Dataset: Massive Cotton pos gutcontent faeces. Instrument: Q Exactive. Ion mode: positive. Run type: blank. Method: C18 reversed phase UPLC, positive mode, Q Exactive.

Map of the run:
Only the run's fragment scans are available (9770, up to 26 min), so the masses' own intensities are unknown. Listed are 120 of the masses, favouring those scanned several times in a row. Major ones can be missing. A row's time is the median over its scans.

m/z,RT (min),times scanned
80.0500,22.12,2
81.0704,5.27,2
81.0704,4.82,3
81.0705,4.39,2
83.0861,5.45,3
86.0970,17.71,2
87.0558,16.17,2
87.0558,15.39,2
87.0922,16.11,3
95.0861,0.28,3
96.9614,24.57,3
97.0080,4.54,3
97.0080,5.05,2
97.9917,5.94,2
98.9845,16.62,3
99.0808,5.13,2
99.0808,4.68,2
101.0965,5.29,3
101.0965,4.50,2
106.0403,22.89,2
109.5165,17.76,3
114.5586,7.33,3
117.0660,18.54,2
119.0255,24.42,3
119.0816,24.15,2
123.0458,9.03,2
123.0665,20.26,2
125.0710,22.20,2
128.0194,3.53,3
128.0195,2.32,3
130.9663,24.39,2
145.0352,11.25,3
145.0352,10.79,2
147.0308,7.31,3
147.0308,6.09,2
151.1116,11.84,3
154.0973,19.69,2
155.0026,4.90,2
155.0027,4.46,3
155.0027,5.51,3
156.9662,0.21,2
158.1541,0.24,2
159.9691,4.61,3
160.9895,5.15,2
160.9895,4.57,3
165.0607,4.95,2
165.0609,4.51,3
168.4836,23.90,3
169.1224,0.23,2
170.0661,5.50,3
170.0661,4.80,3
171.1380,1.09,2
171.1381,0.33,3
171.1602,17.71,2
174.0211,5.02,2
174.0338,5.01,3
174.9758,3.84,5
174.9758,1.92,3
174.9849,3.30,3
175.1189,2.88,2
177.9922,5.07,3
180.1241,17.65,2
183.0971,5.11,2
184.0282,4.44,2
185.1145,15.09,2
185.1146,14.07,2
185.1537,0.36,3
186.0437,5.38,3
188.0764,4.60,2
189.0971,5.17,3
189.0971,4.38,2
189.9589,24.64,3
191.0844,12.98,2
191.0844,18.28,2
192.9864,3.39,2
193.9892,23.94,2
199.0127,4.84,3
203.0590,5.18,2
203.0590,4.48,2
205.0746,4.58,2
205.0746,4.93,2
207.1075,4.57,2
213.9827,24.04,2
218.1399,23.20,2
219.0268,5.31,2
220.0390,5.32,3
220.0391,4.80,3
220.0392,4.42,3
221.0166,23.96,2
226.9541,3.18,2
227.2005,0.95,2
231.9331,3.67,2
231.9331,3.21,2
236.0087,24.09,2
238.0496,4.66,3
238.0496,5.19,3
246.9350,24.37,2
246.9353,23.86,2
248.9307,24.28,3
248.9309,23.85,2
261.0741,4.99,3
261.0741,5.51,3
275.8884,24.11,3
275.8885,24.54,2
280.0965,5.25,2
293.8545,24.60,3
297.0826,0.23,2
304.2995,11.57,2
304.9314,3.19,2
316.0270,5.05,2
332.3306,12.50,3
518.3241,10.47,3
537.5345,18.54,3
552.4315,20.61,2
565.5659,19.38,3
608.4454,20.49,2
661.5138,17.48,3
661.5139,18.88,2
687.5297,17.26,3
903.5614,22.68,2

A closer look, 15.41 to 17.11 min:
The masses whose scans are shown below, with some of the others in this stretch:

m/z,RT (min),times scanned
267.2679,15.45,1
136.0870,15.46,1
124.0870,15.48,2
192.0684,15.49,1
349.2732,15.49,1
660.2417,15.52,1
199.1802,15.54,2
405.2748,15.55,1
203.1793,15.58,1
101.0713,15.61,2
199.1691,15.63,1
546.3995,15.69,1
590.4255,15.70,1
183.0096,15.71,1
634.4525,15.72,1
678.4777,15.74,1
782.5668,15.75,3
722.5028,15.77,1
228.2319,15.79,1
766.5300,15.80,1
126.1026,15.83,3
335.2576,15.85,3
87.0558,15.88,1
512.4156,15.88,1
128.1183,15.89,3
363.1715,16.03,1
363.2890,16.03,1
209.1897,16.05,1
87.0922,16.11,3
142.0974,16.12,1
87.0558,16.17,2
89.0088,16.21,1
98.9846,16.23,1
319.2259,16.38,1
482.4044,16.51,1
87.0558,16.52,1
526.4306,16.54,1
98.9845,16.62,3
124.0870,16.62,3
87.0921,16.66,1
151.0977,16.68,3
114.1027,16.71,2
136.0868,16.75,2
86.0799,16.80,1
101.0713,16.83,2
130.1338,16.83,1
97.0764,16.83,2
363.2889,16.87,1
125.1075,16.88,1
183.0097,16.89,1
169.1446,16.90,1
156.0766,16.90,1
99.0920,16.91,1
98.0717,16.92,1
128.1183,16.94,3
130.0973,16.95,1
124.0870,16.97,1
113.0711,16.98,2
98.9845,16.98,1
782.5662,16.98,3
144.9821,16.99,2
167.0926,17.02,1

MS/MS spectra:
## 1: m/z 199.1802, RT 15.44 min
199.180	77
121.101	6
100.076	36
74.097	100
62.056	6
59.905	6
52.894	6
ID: Ion C11H23N2O+, likely [M+H]+ of C11H22N2O; structure open. Class: Organic carbonic acids and derivatives.
Peak assignments:
- 74.097 C4H12N+
- 100.076 C5H10NO+ loss of C6H13N
- 121.101 C9H13+
- 199.180 C11H23N2O+ precursor
Candidates for C11H22N2O [M+H]+, with the chance of each:
- 3-cyclohexyl-1,1-diethylurea, CCN(CC)C(=O)NC1CCCCC1: 0.24
- 3-(cyclopentylmethyl)-1,1-diethylurea, CCN(CC)C(=O)NCC1CCCC1: 0.06
- something else: 0.70

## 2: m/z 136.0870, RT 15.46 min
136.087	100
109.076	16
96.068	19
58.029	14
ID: Ion C7H10N3+, likely [M+H]+ of C7H9N3; structure open.
Peak assignments:
- 109.076 C6H9N2+ loss of HCN
- 136.087 C7H10N3+ precursor
Candidates for C7H9N3 [M+H]+, with the chance of each:
- 5-(2-isocyanoethyl)-1-methylimidazole, [C-]#[N+]CCc1cncn1C: 0.09
- 2-(2-isocyanoethyl)-1-methylimidazole, [C-]#[N+]CCc1nccn1C: 0.05
- 6,7-dihydro-5H-cyclopenta[d]pyrimidin-4-amine, Nc1ncnc2c1CCC2: 0.04
- something else: 0.82

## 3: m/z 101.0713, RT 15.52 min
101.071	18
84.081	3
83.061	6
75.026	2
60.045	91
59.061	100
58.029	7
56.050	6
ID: The ion is C4H9N2O+.
Peak assignments:
- 56.050 C3H6N+ loss of CH3NO
- 58.029 C2H4NO+ loss of C2H5N
- 59.061 C2H7N2+ loss of C2H2O
- 60.045 C2H6NO+ loss of C2H3N
- 83.061 C4H7N2+ loss of H2O
- 101.071 C4H9N2O+ precursor

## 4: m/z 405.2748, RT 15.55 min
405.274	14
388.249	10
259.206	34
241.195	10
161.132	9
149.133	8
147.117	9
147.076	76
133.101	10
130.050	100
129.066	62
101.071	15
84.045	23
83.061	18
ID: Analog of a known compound (CCCCCCCCCCCC(=O)NC(CCC(N)=O)C(=O)O); mass difference +76.0313, +C6H4. So [M+H]+ of C23H36N2O4. The link is tentative.
Peak assignments:
- 83.061 C4H7N2+
- 84.045 C4H6NO+
- 101.071 C4H9N2O+
- 129.066 C5H9N2O2+
- 130.050 C5H8NO3+
- 133.101 C10H13+
- 147.076 C5H11N2O3+
- 147.117 C11H15+
- 161.132 C12H17+
- 259.206 C18H27O+
- 388.249 C23H34NO4+ loss of NH3
- 405.274 C23H37N2O4+ precursor

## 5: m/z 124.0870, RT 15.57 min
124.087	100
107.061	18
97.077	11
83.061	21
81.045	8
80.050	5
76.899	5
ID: The ion is C6H10N3+.
Peak assignments:
- 80.050 C5H6N+ loss of CH4N2
- 81.045 C4H5N2+ loss of C2H5N
- 83.061 C4H7N2+ loss of C2H3N
- 97.077 C5H9N2+ loss of HCN
- 107.061 C6H7N2+ loss of NH3
- 124.087 C6H10N3+ precursor

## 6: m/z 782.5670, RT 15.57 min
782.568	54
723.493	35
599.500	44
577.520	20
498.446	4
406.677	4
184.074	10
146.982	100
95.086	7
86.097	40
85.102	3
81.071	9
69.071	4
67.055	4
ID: Best ion formula, uncertain: C42H82NNaO8P+. Class: Glycerophospholipids.
Peak assignments:
- 67.055 C5H7+
- 81.071 C6H9+
- 86.097 C5H12N+
- 95.086 C7H11+
- 146.982 C2H5NaO4P+
- 723.493 C39H73NaO8P+ loss of C3H9N
- 782.568 C42H82NNaO8P+ precursor

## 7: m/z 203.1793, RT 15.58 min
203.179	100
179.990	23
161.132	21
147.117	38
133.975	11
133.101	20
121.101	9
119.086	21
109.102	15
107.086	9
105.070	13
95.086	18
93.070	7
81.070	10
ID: The ion is C15H23+.
Peak assignments:
- 81.070 C6H9+
- 93.070 C7H9+
- 95.086 C7H11+
- 105.070 C8H9+ loss of C7H14
- 107.086 C8H11+ loss of C7H12
- 109.102 C8H13+ loss of C7H10
- 119.086 C9H11+ loss of C6H12
- 121.101 C9H13+ loss of C6H10
- 133.101 C10H13+ loss of C5H10
- 147.117 C11H15+ loss of C4H8
- 161.132 C12H17+ loss of C3H6
- 203.179 C15H23+ precursor

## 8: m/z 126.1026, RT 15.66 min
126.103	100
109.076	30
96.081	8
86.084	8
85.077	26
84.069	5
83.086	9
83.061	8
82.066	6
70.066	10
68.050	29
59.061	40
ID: The ion is C6H12N3+.
Peak assignments:
- 59.061 C2H7N2+ loss of C4H5N
- 68.050 C4H6N+ loss of C2H6N2
- 70.066 C4H8N+ loss of C2H4N2
- 82.066 C5H8N+ loss of CH4N2
- 83.061 C4H7N2+ loss of C2H5N
- 85.077 C4H9N2+ loss of C2H3N
- 109.076 C6H9N2+ loss of NH3
- 126.103 C6H12N3+ precursor

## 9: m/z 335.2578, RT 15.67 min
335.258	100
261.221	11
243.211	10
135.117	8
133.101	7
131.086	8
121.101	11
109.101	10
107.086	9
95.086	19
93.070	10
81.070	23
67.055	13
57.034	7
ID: The ion is C21H35O3+.
Peak assignments:
- 57.034 C3H5O+
- 67.055 C5H7+
- 81.070 C6H9+
- 93.070 C7H9+
- 95.086 C7H11+
- 107.086 C8H11+
- 109.101 C8H13+
- 121.101 C9H13+
- 131.086 C10H11+
- 133.101 C10H13+
- 135.117 C10H15+
- 243.211 C18H27+ loss of C3H8O3
- 261.221 C18H29O+ loss of C3H6O2
- 335.258 C21H35O3+ precursor

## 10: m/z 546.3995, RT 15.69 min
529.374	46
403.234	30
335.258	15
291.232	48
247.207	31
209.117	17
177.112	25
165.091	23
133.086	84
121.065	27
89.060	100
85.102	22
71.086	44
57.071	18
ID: The ion is C29H56NO8+. Class: Phenol ethers.
Peak assignments:
- 57.071 C4H9+
- 71.086 C5H11+
- 85.102 C6H13+
- 121.065 C8H9O+
- 165.091 C10H13O2+
- 209.117 C12H17O3+
- 247.207 C17H27O+
- 291.232 C19H31O2+
- 403.234 C20H35O8+
- 529.374 C29H53O8+ loss of NH3

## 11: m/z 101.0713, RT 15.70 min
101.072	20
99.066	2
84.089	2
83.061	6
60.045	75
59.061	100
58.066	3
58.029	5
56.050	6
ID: The ion is C4H9N2O+.
Peak assignments:
- 56.050 C3H6N+ loss of CH3NO
- 58.029 C2H4NO+ loss of C2H5N
- 59.061 C2H7N2+ loss of C2H2O
- 60.045 C2H6NO+ loss of C2H3N
- 83.061 C4H7N2+ loss of H2O

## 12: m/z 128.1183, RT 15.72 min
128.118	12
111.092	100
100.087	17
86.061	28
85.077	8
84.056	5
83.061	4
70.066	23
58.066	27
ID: The ion is C6H14N3+.
Peak assignments:
- 58.066 C3H8N+ loss of C3H6N2
- 70.066 C4H8N+ loss of C2H6N2
- 84.056 C3H6N3+ loss of C3H8
- 85.077 C4H9N2+ loss of C2H5N
- 100.087 C4H10N3+ loss of C2H4
- 111.092 C6H11N2+ loss of NH3
- 128.118 C6H14N3+ precursor
Candidates for C6H13N3 [M+H]+, with the chance of each:
- 3-(3-aminopropylamino)propanenitrile, N#CCCNCCCN: 0.10
- (2-methyl-1,4,5,6-tetrahydropyrimidin-6-yl)methanamine, CC1=NCCC(CN)N1: 0.06
- something else: 0.84

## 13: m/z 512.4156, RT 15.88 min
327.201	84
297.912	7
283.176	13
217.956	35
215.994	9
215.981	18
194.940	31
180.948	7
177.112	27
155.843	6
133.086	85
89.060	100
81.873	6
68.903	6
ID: Ion C26H58NO8+, likely [M+NH4]+ of C26H54O8; structure open. Class: Organooxygen compounds.
Peak assignments:
- 89.060 C4H9O2+
- 133.086 C6H13O3+
- 177.112 C8H17O4+
- 283.176 C12H27O7+
- 327.201 C14H31O8+

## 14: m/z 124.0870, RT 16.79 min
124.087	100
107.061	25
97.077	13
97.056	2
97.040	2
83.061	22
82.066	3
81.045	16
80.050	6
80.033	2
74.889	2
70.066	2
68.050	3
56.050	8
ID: The ion is C6H10N3+.
Peak assignments:
- 56.050 C3H6N+ loss of C3H4N2
- 68.050 C4H6N+ loss of C2H4N2
- 70.066 C4H8N+ loss of C2H2N2
- 80.050 C5H6N+ loss of CH4N2
- 81.045 C4H5N2+ loss of C2H5N
- 82.066 C5H8N+ loss of CH2N2
- 83.061 C4H7N2+ loss of C2H3N
- 97.077 C5H9N2+ loss of HCN
- 107.061 C6H7N2+ loss of NH3
- 124.087 C6H10N3+ precursor

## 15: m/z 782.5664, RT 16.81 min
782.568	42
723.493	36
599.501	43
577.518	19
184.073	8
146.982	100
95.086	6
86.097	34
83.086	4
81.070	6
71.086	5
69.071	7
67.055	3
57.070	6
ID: Best ion formula, uncertain: C42H82NNaO8P+.
Peak assignments:
- 57.070 C4H9+
- 69.071 C5H9+
- 71.086 C5H11+
- 81.070 C6H9+
- 83.086 C6H11+
- 86.097 C5H12N+
- 95.086 C7H11+
- 146.982 C2H5NaO4P+
- 599.501 C37H68NaO4+
- 723.493 C39H73NaO8P+ loss of C3H9N
- 782.568 C42H82NNaO8P+ precursor

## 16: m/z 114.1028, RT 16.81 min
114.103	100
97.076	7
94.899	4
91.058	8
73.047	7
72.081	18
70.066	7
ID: The ion is C5H12N3+.
Peak assignments:
- 70.066 C4H8N+ loss of CH4N2
- 72.081 C4H10N+ loss of CH2N2
- 97.076 C5H9N2+ loss of NH3
- 114.103 C5H12N3+ precursor
Candidates for C5H11N3 [M+H]+, with the chance of each:
- pyrrolidine-1-carboximidamide, N=C(N)N1CCCC1: 0.08
- 4,5-dimethyl-4,5-dihydro-1H-imidazol-2-amine, CC1N=C(N)NC1C: 0.03
- 4,5,6,7-tetrahydro-1H-1,3-diazepin-2-amine, NC1=NCCCCN1: 0.03
- something else: 0.86

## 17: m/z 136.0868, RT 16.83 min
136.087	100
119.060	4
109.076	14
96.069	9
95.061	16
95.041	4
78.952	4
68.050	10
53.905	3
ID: The ion is C7H10N3+.
Peak assignments:
- 68.050 C4H6N+ loss of C3H4N2
- 95.061 C5H7N2+ loss of C2H3N
- 109.076 C6H9N2+ loss of HCN
- 119.060 C7H7N2+ loss of NH3
- 136.087 C7H10N3+ precursor

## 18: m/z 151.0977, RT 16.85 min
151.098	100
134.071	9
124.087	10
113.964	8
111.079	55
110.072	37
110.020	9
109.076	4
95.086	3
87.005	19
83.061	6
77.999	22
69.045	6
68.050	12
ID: The ion is C7H11N4+.
Peak assignments:
- 68.050 C4H6N+ loss of C3H5N3
- 69.045 C3H5N2+ loss of C4H6N2
- 83.061 C4H7N2+ loss of C3H4N2
- 109.076 C6H9N2+ loss of CH2N2
- 110.072 C5H8N3+ loss of C2H3N
- 124.087 C6H10N3+ loss of HCN
- 134.071 C7H8N3+ loss of NH3
- 151.098 C7H11N4+ precursor

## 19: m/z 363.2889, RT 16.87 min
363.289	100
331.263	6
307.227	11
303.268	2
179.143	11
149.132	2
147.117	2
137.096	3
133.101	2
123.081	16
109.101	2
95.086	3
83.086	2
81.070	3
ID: The ion is C23H39O3+.
Peak assignments:
- 81.070 C6H9+
- 83.086 C6H11+
- 95.086 C7H11+
- 109.101 C8H13+
- 123.081 C8H11O+
- 133.101 C10H13+
- 137.096 C9H13O+
- 147.117 C11H15+
- 149.132 C11H17+
- 179.143 C12H19O+
- 303.268 C21H35O+ loss of C2H4O2
- 307.227 C19H31O3+ loss of C4H8
- 331.263 C22H35O2+ loss of CH4O
- 363.289 C23H39O3+ precursor

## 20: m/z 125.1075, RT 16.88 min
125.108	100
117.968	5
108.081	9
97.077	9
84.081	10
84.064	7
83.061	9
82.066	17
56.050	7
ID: The ion is C7H13N2+.
Peak assignments:
- 56.050 C3H6N+ loss of C4H7N
- 82.066 C5H8N+ loss of C2H5N
- 83.061 C4H7N2+ loss of C3H6
- 84.081 C5H10N+ loss of C2H3N
- 97.077 C5H9N2+ loss of C2H4
- 108.081 C7H10N+ loss of NH3
- 125.108 C7H13N2+ precursor

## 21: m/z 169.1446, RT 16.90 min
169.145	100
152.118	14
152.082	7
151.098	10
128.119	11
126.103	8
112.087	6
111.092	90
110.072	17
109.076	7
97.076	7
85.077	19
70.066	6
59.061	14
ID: The ion is C8H17N4+.
Peak assignments:
- 59.061 C2H7N2+
- 70.066 C4H8N+ loss of C4H9N3
- 85.077 C4H9N2+ loss of C4H8N2
- 97.076 C5H9N2+ loss of C3H8N2
- 109.076 C6H9N2+ loss of C2H8N2
- 110.072 C5H8N3+ loss of C3H9N
- 111.092 C6H11N2+ loss of C2H6N2
- 112.087 C5H10N3+ loss of C3H7N
- 126.103 C6H12N3+ loss of C2H5N
- 128.119 C6H14N3+ loss of C2H3N
- 152.118 C8H14N3+ loss of NH3
- 169.145 C8H17N4+ precursor

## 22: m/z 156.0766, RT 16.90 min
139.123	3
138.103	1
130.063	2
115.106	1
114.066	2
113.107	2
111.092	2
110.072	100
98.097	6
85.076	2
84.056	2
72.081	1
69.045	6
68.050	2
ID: Ion C6H10N3O2+, likely [M+H]+ of C6H9N3O2; structure open.
Peak assignments:
- 69.045 C3H5N2+ loss of C3H5NO2
- 110.072 C5H8N3+ loss of CH2O2
Candidates for C6H9N3O2 [M+H]+, with the chance of each:
- histidine, NC(Cc1c[nH]cn1)C(=O)O: 0.29
- 2-(1H-imidazol-5-ylamino)propanoic acid, CC(Nc1cnc[nH]1)C(=O)O: 0.08
- something else: 0.63

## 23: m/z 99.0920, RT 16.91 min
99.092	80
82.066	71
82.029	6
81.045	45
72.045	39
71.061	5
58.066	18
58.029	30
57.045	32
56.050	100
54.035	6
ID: The ion is C5H11N2+.
Peak assignments:
- 54.035 C3H4N+ loss of C2H7N
- 56.050 C3H6N+ loss of C2H5N
- 57.045 C2H5N2+ loss of C3H6
- 58.066 C3H8N+ loss of C2H3N
- 71.061 C3H7N2+ loss of C2H4
- 82.066 C5H8N+ loss of NH3
- 99.092 C5H11N2+ precursor

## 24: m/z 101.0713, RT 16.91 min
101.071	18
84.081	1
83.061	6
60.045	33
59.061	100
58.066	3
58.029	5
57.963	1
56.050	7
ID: The ion is C4H9N2O+.
Peak assignments:
- 56.050 C3H6N+ loss of CH3NO
- 58.029 C2H4NO+ loss of C2H5N
- 59.061 C2H7N2+ loss of C2H2O
- 60.045 C2H6NO+ loss of C2H3N
- 83.061 C4H7N2+ loss of H2O
- 101.071 C4H9N2O+ precursor

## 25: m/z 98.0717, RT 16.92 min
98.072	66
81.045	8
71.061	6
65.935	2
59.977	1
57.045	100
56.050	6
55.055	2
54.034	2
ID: The ion is C4H8N3+.
Peak assignments:
- 56.050 C3H6N+ loss of CH2N2
- 57.045 C2H5N2+ loss of C2H3N
- 71.061 C3H7N2+ loss of HCN
- 81.045 C4H5N2+ loss of NH3
- 98.072 C4H8N3+ precursor

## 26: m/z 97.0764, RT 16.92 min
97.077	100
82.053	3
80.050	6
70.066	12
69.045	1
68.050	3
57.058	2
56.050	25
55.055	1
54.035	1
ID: The ion is C5H9N2+.
Peak assignments:
- 54.035 C3H4N+ loss of C2H5N
- 56.050 C3H6N+ loss of C2H3N
- 68.050 C4H6N+ loss of CH3N
- 69.045 C3H5N2+ loss of C2H4
- 70.066 C4H8N+ loss of HCN
- 80.050 C5H6N+ loss of NH3
- 97.077 C5H9N2+ precursor

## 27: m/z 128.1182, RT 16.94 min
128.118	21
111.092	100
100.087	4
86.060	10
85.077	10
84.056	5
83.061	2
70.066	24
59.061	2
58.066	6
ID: The ion is C6H14N3+.
Peak assignments:
- 58.066 C3H8N+ loss of C3H6N2
- 70.066 C4H8N+ loss of C2H6N2
- 84.056 C3H6N3+ loss of C3H8
- 85.077 C4H9N2+ loss of C2H5N
- 100.087 C4H10N3+ loss of C2H4
- 111.092 C6H11N2+ loss of NH3
- 128.118 C6H14N3+ precursor
Candidates for C6H13N3 [M+H]+, with the chance of each:
- (2-methyl-1,4,5,6-tetrahydropyrimidin-6-yl)methanamine, CC1=NCCC(CN)N1: 0.12
- 3-(3-aminopropylamino)propanenitrile, N#CCCNCCCN: 0.06
- something else: 0.82

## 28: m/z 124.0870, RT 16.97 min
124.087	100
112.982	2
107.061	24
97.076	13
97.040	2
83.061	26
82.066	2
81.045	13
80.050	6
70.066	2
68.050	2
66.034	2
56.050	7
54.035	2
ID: The ion is C6H10N3+.
Peak assignments:
- 54.035 C3H4N+ loss of C3H6N2
- 56.050 C3H6N+ loss of C3H4N2
- 66.034 C4H4N+ loss of C2H6N2
- 68.050 C4H6N+ loss of C2H4N2
- 70.066 C4H8N+ loss of C2H2N2
- 80.050 C5H6N+ loss of CH4N2
- 81.045 C4H5N2+ loss of C2H5N
- 82.066 C5H8N+ loss of CH2N2
- 83.061 C4H7N2+ loss of C2H3N
- 97.076 C5H9N2+ loss of HCN
- 107.061 C6H7N2+ loss of NH3
- 124.087 C6H10N3+ precursor

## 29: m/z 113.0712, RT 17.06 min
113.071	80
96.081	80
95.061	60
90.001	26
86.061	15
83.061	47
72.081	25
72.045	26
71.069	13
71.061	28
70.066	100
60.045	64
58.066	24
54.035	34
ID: Ion C5H9N2O+, likely [M+H]+ of C5H8N2O; structure open.
Peak assignments:
- 54.035 C3H4N+ loss of C2H5NO
- 58.066 C3H8N+ loss of C2HNO
- 60.045 C2H6NO+ loss of C3H3N
- 70.066 C4H8N+ loss of HNCO
- 71.061 C3H7N2+ loss of C2H2O
- 72.045 C3H6NO+ loss of C2H3N
- 83.061 C4H7N2+ loss of CH2O
- 86.061 C4H8NO+ loss of HCN
- 95.061 C5H7N2+ loss of H2O
- 113.071 C5H9N2O+ precursor
Candidates for C5H8N2O [M+H]+, with the chance of each:
- 3-(2-oxoethylamino)propanenitrile, N#CCCNCC=O: 0.13
- 2H-pyrimidin-1-ylmethanol, OCN1C=CC=NC1: 0.09
- something else: 0.78

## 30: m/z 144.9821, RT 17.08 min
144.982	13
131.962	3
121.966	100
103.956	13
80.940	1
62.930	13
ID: Reads as inorganic or metal-containing ion.

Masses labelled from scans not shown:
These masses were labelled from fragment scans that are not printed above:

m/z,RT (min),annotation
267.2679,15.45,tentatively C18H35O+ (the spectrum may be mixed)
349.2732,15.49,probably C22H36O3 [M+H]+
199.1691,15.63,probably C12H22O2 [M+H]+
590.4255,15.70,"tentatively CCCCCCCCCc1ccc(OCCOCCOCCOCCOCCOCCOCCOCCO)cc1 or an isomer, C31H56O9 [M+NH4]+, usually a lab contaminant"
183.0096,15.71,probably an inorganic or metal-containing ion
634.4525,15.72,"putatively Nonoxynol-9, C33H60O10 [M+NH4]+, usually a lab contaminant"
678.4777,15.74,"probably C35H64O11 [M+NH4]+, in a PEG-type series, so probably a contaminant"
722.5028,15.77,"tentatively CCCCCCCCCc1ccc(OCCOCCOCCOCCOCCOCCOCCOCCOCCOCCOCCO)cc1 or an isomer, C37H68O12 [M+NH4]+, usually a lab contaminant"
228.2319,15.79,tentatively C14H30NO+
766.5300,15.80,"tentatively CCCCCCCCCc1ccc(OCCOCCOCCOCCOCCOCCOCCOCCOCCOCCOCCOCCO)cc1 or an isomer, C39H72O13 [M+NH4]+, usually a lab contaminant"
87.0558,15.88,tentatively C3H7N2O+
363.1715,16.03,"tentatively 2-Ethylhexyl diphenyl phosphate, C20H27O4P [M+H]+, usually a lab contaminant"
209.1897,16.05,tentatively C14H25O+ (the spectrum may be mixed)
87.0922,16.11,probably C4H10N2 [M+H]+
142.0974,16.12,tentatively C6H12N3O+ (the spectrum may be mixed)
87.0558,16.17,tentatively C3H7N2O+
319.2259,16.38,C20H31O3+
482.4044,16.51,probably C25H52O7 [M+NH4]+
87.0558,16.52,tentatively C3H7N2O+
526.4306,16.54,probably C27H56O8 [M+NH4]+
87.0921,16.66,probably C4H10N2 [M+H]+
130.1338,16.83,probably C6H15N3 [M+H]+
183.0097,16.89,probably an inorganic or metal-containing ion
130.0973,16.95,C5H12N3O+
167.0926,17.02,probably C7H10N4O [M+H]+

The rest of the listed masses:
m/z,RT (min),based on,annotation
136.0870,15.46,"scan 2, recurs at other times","probably C7H9N3 [M+H]+ (perhaps background, or a peak's tail)"
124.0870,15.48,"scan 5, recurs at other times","C6H10N3+ (perhaps background, or a peak's tail)"
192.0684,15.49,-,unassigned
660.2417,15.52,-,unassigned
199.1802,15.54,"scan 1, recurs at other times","probably C11H22N2O [M+H]+ (perhaps background, or a peak's tail)"
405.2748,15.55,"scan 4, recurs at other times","probably C23H36N2O4 [M+H]+ (perhaps background, or a peak's tail)"
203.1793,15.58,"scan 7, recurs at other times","C15H23+ (perhaps background, or a peak's tail)"
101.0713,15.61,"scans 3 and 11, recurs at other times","C4H9N2O+ (perhaps background, or a peak's tail)"
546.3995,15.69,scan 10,"C29H56NO8+, in a PEG-type series, so probably a contaminant"
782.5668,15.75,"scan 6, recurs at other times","tentatively C42H82NNaO8P+ (perhaps background, or a peak's tail)"
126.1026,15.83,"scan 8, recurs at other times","C6H12N3+ (perhaps background, or a peak's tail)"
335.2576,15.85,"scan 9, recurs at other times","C21H35O3+ (perhaps background, or a peak's tail)"
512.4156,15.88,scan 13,probably C26H54O8 [M+NH4]+
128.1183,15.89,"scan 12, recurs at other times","C6H14N3+ (perhaps background, or a peak's tail)"
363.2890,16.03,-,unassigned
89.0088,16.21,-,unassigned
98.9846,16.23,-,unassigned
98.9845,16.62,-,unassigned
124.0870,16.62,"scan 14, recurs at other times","C6H10N3+ (perhaps background, or a peak's tail)"
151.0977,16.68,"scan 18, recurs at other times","C7H11N4+ (perhaps background, or a peak's tail)"
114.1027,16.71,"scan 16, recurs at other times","C5H12N3+ (perhaps background, or a peak's tail)"
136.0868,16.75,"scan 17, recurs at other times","C7H10N3+ (perhaps background, or a peak's tail)"
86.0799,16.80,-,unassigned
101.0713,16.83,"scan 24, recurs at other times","C4H9N2O+ (perhaps background, or a peak's tail)"
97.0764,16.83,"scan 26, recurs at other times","C5H9N2+ (perhaps background, or a peak's tail)"
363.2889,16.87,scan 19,C23H39O3+
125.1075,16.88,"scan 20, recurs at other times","C7H13N2+ (perhaps background, or a peak's tail)"
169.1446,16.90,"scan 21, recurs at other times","C8H17N4+ (perhaps background, or a peak's tail)"
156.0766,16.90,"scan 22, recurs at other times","probably C6H9N3O2 [M+H]+ (perhaps background, or a peak's tail)"
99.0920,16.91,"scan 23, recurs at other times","C5H11N2+ (perhaps background, or a peak's tail)"
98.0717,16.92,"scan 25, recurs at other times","C4H8N3+ (perhaps background, or a peak's tail)"
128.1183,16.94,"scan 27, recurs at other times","C6H14N3+ (perhaps background, or a peak's tail)"
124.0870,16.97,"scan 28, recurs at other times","C6H10N3+ (perhaps background, or a peak's tail)"
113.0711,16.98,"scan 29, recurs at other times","probably C5H8N2O [M+H]+ (perhaps background, or a peak's tail)"
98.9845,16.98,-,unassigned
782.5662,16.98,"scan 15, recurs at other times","tentatively C42H82NNaO8P+ (perhaps background, or a peak's tail)"
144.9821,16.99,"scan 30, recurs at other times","probably an inorganic or metal-containing ion (perhaps background, or a peak's tail)"